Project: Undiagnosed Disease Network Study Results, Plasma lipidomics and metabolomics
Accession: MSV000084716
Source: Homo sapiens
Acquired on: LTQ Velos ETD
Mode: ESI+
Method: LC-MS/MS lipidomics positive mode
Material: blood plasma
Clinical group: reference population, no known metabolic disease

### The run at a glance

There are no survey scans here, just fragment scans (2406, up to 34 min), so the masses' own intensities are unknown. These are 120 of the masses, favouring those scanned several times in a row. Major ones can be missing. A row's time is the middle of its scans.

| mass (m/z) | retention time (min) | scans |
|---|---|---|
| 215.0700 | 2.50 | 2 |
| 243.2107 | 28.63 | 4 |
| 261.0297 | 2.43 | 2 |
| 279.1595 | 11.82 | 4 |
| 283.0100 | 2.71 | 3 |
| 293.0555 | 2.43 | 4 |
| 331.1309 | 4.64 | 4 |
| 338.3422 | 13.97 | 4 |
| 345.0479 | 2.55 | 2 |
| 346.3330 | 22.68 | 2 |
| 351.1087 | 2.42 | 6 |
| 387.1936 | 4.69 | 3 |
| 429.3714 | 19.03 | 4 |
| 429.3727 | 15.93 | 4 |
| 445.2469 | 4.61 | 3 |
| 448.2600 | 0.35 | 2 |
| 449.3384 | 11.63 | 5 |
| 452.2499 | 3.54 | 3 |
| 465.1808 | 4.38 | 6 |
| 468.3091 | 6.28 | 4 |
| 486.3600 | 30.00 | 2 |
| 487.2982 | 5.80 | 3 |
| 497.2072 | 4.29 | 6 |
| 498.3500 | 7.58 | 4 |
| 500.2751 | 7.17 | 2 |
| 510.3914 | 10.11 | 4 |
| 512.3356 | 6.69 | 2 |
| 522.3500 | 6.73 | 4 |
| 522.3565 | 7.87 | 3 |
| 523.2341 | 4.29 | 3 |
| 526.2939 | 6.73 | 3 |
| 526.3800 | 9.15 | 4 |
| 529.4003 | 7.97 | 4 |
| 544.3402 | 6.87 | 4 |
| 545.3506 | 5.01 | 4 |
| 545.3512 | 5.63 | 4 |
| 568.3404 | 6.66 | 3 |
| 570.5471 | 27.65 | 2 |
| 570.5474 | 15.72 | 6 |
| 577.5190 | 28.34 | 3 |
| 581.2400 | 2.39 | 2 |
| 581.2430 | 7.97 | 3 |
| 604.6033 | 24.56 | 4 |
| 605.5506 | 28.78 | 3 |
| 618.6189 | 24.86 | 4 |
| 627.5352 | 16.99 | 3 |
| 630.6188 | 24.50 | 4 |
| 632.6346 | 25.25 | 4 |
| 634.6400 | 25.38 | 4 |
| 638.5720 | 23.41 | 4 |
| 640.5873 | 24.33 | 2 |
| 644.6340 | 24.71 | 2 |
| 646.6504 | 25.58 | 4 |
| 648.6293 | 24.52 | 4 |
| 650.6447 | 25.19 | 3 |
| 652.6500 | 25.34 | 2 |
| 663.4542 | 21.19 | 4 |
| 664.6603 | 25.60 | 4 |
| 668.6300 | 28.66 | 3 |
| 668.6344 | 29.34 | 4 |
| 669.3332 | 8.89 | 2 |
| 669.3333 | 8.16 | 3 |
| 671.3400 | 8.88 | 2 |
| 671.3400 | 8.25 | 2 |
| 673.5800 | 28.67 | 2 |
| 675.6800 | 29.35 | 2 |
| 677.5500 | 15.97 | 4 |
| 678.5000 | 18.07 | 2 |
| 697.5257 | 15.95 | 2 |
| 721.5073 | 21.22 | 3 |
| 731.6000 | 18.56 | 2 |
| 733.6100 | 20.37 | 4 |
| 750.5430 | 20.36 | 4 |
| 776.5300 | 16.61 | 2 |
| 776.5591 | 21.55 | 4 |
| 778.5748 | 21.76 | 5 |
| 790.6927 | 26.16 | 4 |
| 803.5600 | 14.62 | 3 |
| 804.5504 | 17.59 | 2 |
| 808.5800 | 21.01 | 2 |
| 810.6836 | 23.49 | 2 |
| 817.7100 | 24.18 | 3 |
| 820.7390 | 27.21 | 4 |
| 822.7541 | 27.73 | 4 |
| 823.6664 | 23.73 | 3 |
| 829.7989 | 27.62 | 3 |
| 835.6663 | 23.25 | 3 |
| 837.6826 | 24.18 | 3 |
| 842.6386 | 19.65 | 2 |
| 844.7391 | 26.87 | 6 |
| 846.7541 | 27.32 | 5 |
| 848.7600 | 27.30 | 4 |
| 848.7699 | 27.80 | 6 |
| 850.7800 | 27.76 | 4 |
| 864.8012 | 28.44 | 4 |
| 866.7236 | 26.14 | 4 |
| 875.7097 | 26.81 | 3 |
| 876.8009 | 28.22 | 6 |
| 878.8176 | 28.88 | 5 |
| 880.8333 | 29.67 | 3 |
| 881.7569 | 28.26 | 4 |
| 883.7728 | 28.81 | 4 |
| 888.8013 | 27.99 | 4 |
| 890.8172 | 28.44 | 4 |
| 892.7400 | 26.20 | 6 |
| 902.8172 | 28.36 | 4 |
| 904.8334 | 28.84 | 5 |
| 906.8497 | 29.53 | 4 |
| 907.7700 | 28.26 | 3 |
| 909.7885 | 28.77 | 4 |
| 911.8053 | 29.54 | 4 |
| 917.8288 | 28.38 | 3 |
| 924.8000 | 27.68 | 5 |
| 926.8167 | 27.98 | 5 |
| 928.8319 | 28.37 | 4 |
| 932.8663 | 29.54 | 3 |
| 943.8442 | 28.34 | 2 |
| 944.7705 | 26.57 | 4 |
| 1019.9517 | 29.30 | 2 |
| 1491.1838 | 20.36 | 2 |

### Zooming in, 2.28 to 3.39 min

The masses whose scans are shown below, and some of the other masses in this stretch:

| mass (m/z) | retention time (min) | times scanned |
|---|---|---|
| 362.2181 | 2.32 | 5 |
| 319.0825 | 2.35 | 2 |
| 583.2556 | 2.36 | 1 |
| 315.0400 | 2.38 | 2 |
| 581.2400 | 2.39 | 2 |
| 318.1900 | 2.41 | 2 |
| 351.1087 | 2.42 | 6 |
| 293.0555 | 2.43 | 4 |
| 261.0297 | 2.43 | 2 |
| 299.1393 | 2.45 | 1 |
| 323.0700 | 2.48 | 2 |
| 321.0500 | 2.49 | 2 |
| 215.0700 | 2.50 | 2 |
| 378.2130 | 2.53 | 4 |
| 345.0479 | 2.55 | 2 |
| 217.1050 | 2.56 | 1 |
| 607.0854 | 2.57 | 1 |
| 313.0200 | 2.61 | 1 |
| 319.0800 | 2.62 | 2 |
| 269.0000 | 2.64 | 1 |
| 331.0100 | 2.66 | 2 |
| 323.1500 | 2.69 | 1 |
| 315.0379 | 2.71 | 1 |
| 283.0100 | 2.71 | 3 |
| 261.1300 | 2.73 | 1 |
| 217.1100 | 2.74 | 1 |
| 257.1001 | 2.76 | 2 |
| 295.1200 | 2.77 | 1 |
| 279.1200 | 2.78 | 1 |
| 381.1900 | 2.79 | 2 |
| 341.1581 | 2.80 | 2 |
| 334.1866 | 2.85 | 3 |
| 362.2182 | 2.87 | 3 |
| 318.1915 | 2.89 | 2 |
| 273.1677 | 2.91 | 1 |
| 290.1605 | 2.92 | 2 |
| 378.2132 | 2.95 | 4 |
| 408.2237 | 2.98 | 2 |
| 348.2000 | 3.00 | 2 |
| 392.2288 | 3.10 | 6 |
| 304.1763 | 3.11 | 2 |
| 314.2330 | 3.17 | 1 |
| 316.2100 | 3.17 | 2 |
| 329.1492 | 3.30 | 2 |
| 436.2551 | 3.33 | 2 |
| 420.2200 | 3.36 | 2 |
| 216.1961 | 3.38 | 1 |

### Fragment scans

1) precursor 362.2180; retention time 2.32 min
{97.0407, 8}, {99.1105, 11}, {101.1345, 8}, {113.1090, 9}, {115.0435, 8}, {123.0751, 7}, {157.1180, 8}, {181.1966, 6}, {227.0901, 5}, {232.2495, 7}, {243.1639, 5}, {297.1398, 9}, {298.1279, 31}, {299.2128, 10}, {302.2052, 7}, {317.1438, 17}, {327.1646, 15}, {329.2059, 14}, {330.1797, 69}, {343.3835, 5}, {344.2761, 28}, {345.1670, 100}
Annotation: Best ion formula, uncertain: C17H32NO7+. This scan alone may not settle the call. Much of the strong signal is not assigned to this ion.

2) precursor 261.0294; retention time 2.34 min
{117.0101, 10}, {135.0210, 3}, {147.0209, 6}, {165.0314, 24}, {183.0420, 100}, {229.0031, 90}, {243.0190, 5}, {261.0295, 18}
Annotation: Reads as metal adduct ion.

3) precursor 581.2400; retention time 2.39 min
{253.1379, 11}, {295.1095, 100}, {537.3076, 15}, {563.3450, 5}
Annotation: Best ion formula, uncertain: C33H33N4O6+. This scan alone may not settle the call.
Fragment ions: 295.1095: C17H15N2O3+

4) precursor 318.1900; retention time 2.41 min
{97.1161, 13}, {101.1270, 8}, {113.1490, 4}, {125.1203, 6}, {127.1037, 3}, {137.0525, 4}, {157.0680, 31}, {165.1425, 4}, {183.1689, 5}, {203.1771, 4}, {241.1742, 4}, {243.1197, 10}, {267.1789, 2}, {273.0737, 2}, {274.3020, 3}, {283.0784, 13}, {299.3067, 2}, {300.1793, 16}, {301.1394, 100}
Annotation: Ion formula C15H28NO6+; adduct and structure open. This scan alone may not settle the call. Much of the strong signal is not assigned to this ion.

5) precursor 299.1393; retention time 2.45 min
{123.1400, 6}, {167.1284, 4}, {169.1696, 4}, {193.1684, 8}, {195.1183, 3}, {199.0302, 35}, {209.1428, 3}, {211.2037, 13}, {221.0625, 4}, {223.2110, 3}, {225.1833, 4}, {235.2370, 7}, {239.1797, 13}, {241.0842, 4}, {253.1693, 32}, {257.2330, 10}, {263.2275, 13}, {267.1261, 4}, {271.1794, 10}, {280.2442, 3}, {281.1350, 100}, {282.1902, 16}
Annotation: Best ion formula, uncertain: C17H19N2O3+. This scan alone may not settle the call.

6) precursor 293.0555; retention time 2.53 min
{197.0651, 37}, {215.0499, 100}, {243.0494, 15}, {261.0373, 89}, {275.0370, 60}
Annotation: Reads as inorganic or metal-containing ion. This scan alone may not settle the call.

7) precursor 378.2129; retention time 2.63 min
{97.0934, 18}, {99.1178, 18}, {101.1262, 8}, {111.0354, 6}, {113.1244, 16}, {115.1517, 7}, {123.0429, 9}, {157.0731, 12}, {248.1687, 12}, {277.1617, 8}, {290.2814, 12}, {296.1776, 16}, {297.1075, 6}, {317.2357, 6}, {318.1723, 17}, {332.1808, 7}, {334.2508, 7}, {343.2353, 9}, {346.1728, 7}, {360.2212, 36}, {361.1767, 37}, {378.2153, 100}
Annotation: Fragments with one fitting formula: 99.1178 C7H15+.

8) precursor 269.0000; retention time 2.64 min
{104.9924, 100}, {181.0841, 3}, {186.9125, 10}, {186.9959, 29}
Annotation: Best ion formula, uncertain: C10H7Cl2N4O+. This scan alone may not settle the call. Much of the strong signal is not assigned to this ion.

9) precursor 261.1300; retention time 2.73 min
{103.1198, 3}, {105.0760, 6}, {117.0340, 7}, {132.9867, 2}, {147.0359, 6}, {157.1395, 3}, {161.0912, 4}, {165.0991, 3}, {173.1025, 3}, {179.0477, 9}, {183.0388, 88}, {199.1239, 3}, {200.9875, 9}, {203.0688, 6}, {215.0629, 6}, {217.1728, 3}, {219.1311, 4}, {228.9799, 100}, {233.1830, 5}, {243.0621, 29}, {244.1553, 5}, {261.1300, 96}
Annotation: Best ion formula, uncertain: C10H22NaO6+. Another ion of the same compound would help confirm this. Much of the strong signal is not assigned to this ion.

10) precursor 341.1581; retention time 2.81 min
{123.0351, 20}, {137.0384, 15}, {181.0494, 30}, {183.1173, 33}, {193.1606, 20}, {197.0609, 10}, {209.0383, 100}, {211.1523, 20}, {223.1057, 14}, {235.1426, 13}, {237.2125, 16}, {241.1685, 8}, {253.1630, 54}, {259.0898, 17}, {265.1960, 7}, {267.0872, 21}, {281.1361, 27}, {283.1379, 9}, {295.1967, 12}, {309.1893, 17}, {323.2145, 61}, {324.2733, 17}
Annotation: Best ion formula, uncertain: C15H26NaO7+. This scan alone may not settle the call.

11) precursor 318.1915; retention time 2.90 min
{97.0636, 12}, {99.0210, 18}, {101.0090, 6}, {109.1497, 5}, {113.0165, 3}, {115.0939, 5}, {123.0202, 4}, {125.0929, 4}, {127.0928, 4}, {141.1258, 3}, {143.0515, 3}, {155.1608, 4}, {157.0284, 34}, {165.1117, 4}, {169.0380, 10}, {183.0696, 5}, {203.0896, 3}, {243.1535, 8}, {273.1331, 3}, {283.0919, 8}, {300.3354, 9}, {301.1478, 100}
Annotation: Ion formula C15H28NO6+; adduct and structure open. This scan alone may not settle the call. Much of the strong signal is not assigned to this ion.

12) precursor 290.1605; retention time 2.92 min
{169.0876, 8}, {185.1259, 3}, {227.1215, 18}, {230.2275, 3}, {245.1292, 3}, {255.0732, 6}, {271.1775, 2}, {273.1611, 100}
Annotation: Ion formula C13H24NO6+; adduct and structure open. This scan alone may not settle the call. Much of the strong signal is not assigned to this ion.

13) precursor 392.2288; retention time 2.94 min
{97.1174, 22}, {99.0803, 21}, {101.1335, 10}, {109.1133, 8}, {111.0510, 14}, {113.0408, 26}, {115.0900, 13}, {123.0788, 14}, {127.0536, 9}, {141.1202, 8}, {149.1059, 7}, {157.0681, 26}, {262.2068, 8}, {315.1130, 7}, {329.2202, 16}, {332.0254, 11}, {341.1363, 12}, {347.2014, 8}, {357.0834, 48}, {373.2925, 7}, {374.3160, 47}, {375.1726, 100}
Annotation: Best ion formula, uncertain: C18H34NO8+. Another ion of the same compound would help confirm this. Much of the strong signal is not assigned to this ion.

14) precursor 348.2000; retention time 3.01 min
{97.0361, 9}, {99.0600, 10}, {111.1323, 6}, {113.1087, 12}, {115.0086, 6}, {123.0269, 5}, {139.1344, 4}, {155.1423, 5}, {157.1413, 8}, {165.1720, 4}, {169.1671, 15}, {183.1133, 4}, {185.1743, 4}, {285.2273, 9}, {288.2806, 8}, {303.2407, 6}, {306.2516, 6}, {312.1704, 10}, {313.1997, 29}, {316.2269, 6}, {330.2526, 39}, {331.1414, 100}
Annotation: Best ion formula, uncertain: C16H30NO7+. This scan alone may not settle the call. Much of the strong signal is not assigned to this ion.

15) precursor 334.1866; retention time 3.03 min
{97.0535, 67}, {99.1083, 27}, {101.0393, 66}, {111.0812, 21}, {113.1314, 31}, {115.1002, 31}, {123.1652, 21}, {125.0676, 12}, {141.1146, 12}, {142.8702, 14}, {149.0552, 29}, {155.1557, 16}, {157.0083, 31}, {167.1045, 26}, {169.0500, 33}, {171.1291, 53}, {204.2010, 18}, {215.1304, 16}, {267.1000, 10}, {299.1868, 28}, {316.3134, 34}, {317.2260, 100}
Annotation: Fragments with one fitting formula: 111.0812 C7H11O+, 101.0393 C8H5+.

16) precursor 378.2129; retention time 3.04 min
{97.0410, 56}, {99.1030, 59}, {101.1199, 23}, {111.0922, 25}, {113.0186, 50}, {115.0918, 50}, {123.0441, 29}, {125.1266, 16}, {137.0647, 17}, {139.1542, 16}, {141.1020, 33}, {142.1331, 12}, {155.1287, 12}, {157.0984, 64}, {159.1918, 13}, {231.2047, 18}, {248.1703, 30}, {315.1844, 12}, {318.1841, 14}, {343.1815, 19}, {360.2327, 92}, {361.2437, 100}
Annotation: Best ion formula, uncertain: C17H32NO8+. This scan alone may not settle the call. Much of the strong signal is not assigned to this ion.

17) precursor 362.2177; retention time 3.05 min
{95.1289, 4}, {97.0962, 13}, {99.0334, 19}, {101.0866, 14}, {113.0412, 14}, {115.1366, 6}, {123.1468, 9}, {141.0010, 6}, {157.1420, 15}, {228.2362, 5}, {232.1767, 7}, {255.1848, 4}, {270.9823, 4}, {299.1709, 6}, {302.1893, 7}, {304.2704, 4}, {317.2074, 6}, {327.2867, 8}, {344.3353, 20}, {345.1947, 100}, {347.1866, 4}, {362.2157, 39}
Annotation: Ion formula C17H32NO7+; adduct and structure open. This scan alone may not settle the call.

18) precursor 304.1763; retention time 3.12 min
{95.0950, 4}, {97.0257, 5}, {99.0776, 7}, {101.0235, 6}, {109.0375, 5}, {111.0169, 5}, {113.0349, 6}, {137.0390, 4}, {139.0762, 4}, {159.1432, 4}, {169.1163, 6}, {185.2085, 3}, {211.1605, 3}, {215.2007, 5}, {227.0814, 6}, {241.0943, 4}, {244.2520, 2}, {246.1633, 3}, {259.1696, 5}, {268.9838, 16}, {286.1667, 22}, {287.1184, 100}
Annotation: Best ion formula, uncertain: C14H26NO6+. This scan alone may not settle the call. Much of the strong signal is not assigned to this ion.

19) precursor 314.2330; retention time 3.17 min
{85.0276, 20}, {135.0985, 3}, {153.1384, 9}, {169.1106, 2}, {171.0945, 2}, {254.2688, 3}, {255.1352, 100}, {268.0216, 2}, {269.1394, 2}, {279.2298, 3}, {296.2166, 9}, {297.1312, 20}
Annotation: Best ion formula, uncertain: C17H32NO4+. This scan alone may not settle the call.

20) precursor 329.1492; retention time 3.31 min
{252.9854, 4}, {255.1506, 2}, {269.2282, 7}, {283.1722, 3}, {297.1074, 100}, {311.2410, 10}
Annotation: Ion formula C18H21N2O4+; adduct and structure open. This scan alone may not settle the call. Much of the strong signal is not assigned to this ion.

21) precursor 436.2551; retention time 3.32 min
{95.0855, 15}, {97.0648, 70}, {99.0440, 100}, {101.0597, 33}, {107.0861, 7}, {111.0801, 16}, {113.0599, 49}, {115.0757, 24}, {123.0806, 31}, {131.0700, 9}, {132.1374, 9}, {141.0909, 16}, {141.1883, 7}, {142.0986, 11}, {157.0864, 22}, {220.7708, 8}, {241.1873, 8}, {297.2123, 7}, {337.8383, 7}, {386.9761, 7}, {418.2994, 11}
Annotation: Ion C20H38NO9+, likely [M+NH4]+ of C20H34O9; structure open. This scan alone may not settle the call.
Fragment ions: 157.0864: C8H13O3+ | 141.0909: C8H13O2+ | 131.0700: C6H11O3+ | 123.0806: C8H11O+ | 115.0757: C6H11O2+ | 113.0599: C6H9O2+ | 111.0801: C7H11O+ | 107.0861: C8H11+ | 101.0597: C5H9O2+ | 99.0440: C5H7O2+ | 97.0648: C6H9O+ | 95.0855: C7H11+

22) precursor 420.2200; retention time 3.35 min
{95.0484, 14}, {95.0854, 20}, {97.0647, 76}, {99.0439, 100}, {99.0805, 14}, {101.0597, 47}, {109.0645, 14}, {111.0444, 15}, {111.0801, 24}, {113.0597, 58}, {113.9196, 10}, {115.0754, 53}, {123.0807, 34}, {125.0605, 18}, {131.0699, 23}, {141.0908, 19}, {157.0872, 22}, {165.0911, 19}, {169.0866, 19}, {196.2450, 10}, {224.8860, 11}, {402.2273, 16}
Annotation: Candidate ion formulas, none certain: C23H34NO4S+, score 0.52. Top candidate: [M+H]+ of C23H33NO4S. Assuming C23H34NO4S+: assigned product ions: 169.0866 C9H13O3+, 165.0911 C10H13O2+, 141.0908 C8H13O2+, 131.0699 C6H11O3+, 125.0605 C7H9O2+, 123.0807 C8H11O+, 115.0754 C6H11O2+, 113.0597 C6H9O2+, 111.0801 C7H11O+, 111.0444 C6H7O2+, 109.0645 C7H9O+, 101.0597 C5H9O2+, 99.0805 C6H11O+, 99.0439 C5H7O2+, 97.0647 C6H9O+, 95.0854 C7H11+, 95.0484 C6H7O+.

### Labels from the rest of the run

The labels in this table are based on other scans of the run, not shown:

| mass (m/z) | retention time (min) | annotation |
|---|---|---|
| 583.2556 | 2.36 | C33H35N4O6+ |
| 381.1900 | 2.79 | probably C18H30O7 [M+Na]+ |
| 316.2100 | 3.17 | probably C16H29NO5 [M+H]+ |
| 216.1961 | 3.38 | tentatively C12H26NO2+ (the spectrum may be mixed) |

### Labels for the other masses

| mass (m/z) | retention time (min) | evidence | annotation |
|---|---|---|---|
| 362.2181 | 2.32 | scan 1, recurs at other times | tentatively C17H32NO7+ (the spectrum may be mixed) (perhaps background, or a peak's tail) |
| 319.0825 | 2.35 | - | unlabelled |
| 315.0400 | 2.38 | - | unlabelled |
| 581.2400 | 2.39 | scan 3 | tentatively C33H33N4O6+ |
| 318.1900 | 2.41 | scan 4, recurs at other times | probably C15H28NO6+ (the spectrum may be mixed) (perhaps background, or a peak's tail) |
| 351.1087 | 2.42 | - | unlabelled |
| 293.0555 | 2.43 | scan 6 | probably an inorganic or metal-containing ion |
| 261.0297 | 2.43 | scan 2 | probably a metal adduct ion |
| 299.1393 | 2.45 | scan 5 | tentatively C17H19N2O3+ |
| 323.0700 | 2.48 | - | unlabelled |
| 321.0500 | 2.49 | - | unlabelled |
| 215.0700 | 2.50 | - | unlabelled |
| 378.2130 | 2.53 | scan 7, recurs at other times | unlabelled (perhaps background, or a peak's tail) |
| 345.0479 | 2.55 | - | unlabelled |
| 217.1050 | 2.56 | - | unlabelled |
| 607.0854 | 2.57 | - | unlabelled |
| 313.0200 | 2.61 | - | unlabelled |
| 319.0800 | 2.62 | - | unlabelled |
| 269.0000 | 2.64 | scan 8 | tentatively C10H7Cl2N4O+ (the spectrum may be mixed) |
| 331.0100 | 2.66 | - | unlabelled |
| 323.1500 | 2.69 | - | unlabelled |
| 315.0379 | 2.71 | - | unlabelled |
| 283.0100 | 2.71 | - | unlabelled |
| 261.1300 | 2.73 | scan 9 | tentatively C10H22NaO6+ (the spectrum may be mixed) |
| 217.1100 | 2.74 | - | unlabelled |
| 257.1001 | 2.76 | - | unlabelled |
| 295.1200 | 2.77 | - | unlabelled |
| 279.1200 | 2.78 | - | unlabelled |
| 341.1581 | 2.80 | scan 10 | tentatively C15H26NaO7+ |
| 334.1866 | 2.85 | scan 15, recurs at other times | unlabelled (perhaps background, or a peak's tail) |
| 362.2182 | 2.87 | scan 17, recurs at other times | probably C17H32NO7+ (perhaps background, or a peak's tail) |
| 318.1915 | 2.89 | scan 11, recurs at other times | probably C15H28NO6+ (the spectrum may be mixed) (perhaps background, or a peak's tail) |
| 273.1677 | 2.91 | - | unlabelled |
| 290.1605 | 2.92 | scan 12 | probably C13H24NO6+ (the spectrum may be mixed) |
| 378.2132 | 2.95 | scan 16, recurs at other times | tentatively C17H32NO8+ (the spectrum may be mixed) (perhaps background, or a peak's tail) |
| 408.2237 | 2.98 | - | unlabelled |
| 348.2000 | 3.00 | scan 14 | tentatively C16H30NO7+ (the spectrum may be mixed) |
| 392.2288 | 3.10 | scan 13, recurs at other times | tentatively C18H34NO8+ (the spectrum may be mixed) (perhaps background, or a peak's tail) |
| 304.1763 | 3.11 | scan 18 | tentatively C14H26NO6+ (the spectrum may be mixed) |
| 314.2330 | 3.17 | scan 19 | tentatively C17H32NO4+ |
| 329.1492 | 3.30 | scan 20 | probably C18H21N2O4+ (the spectrum may be mixed) |
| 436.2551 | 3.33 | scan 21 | probably C20H34O9 [M+NH4]+ |
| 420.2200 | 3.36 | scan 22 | unlabelled |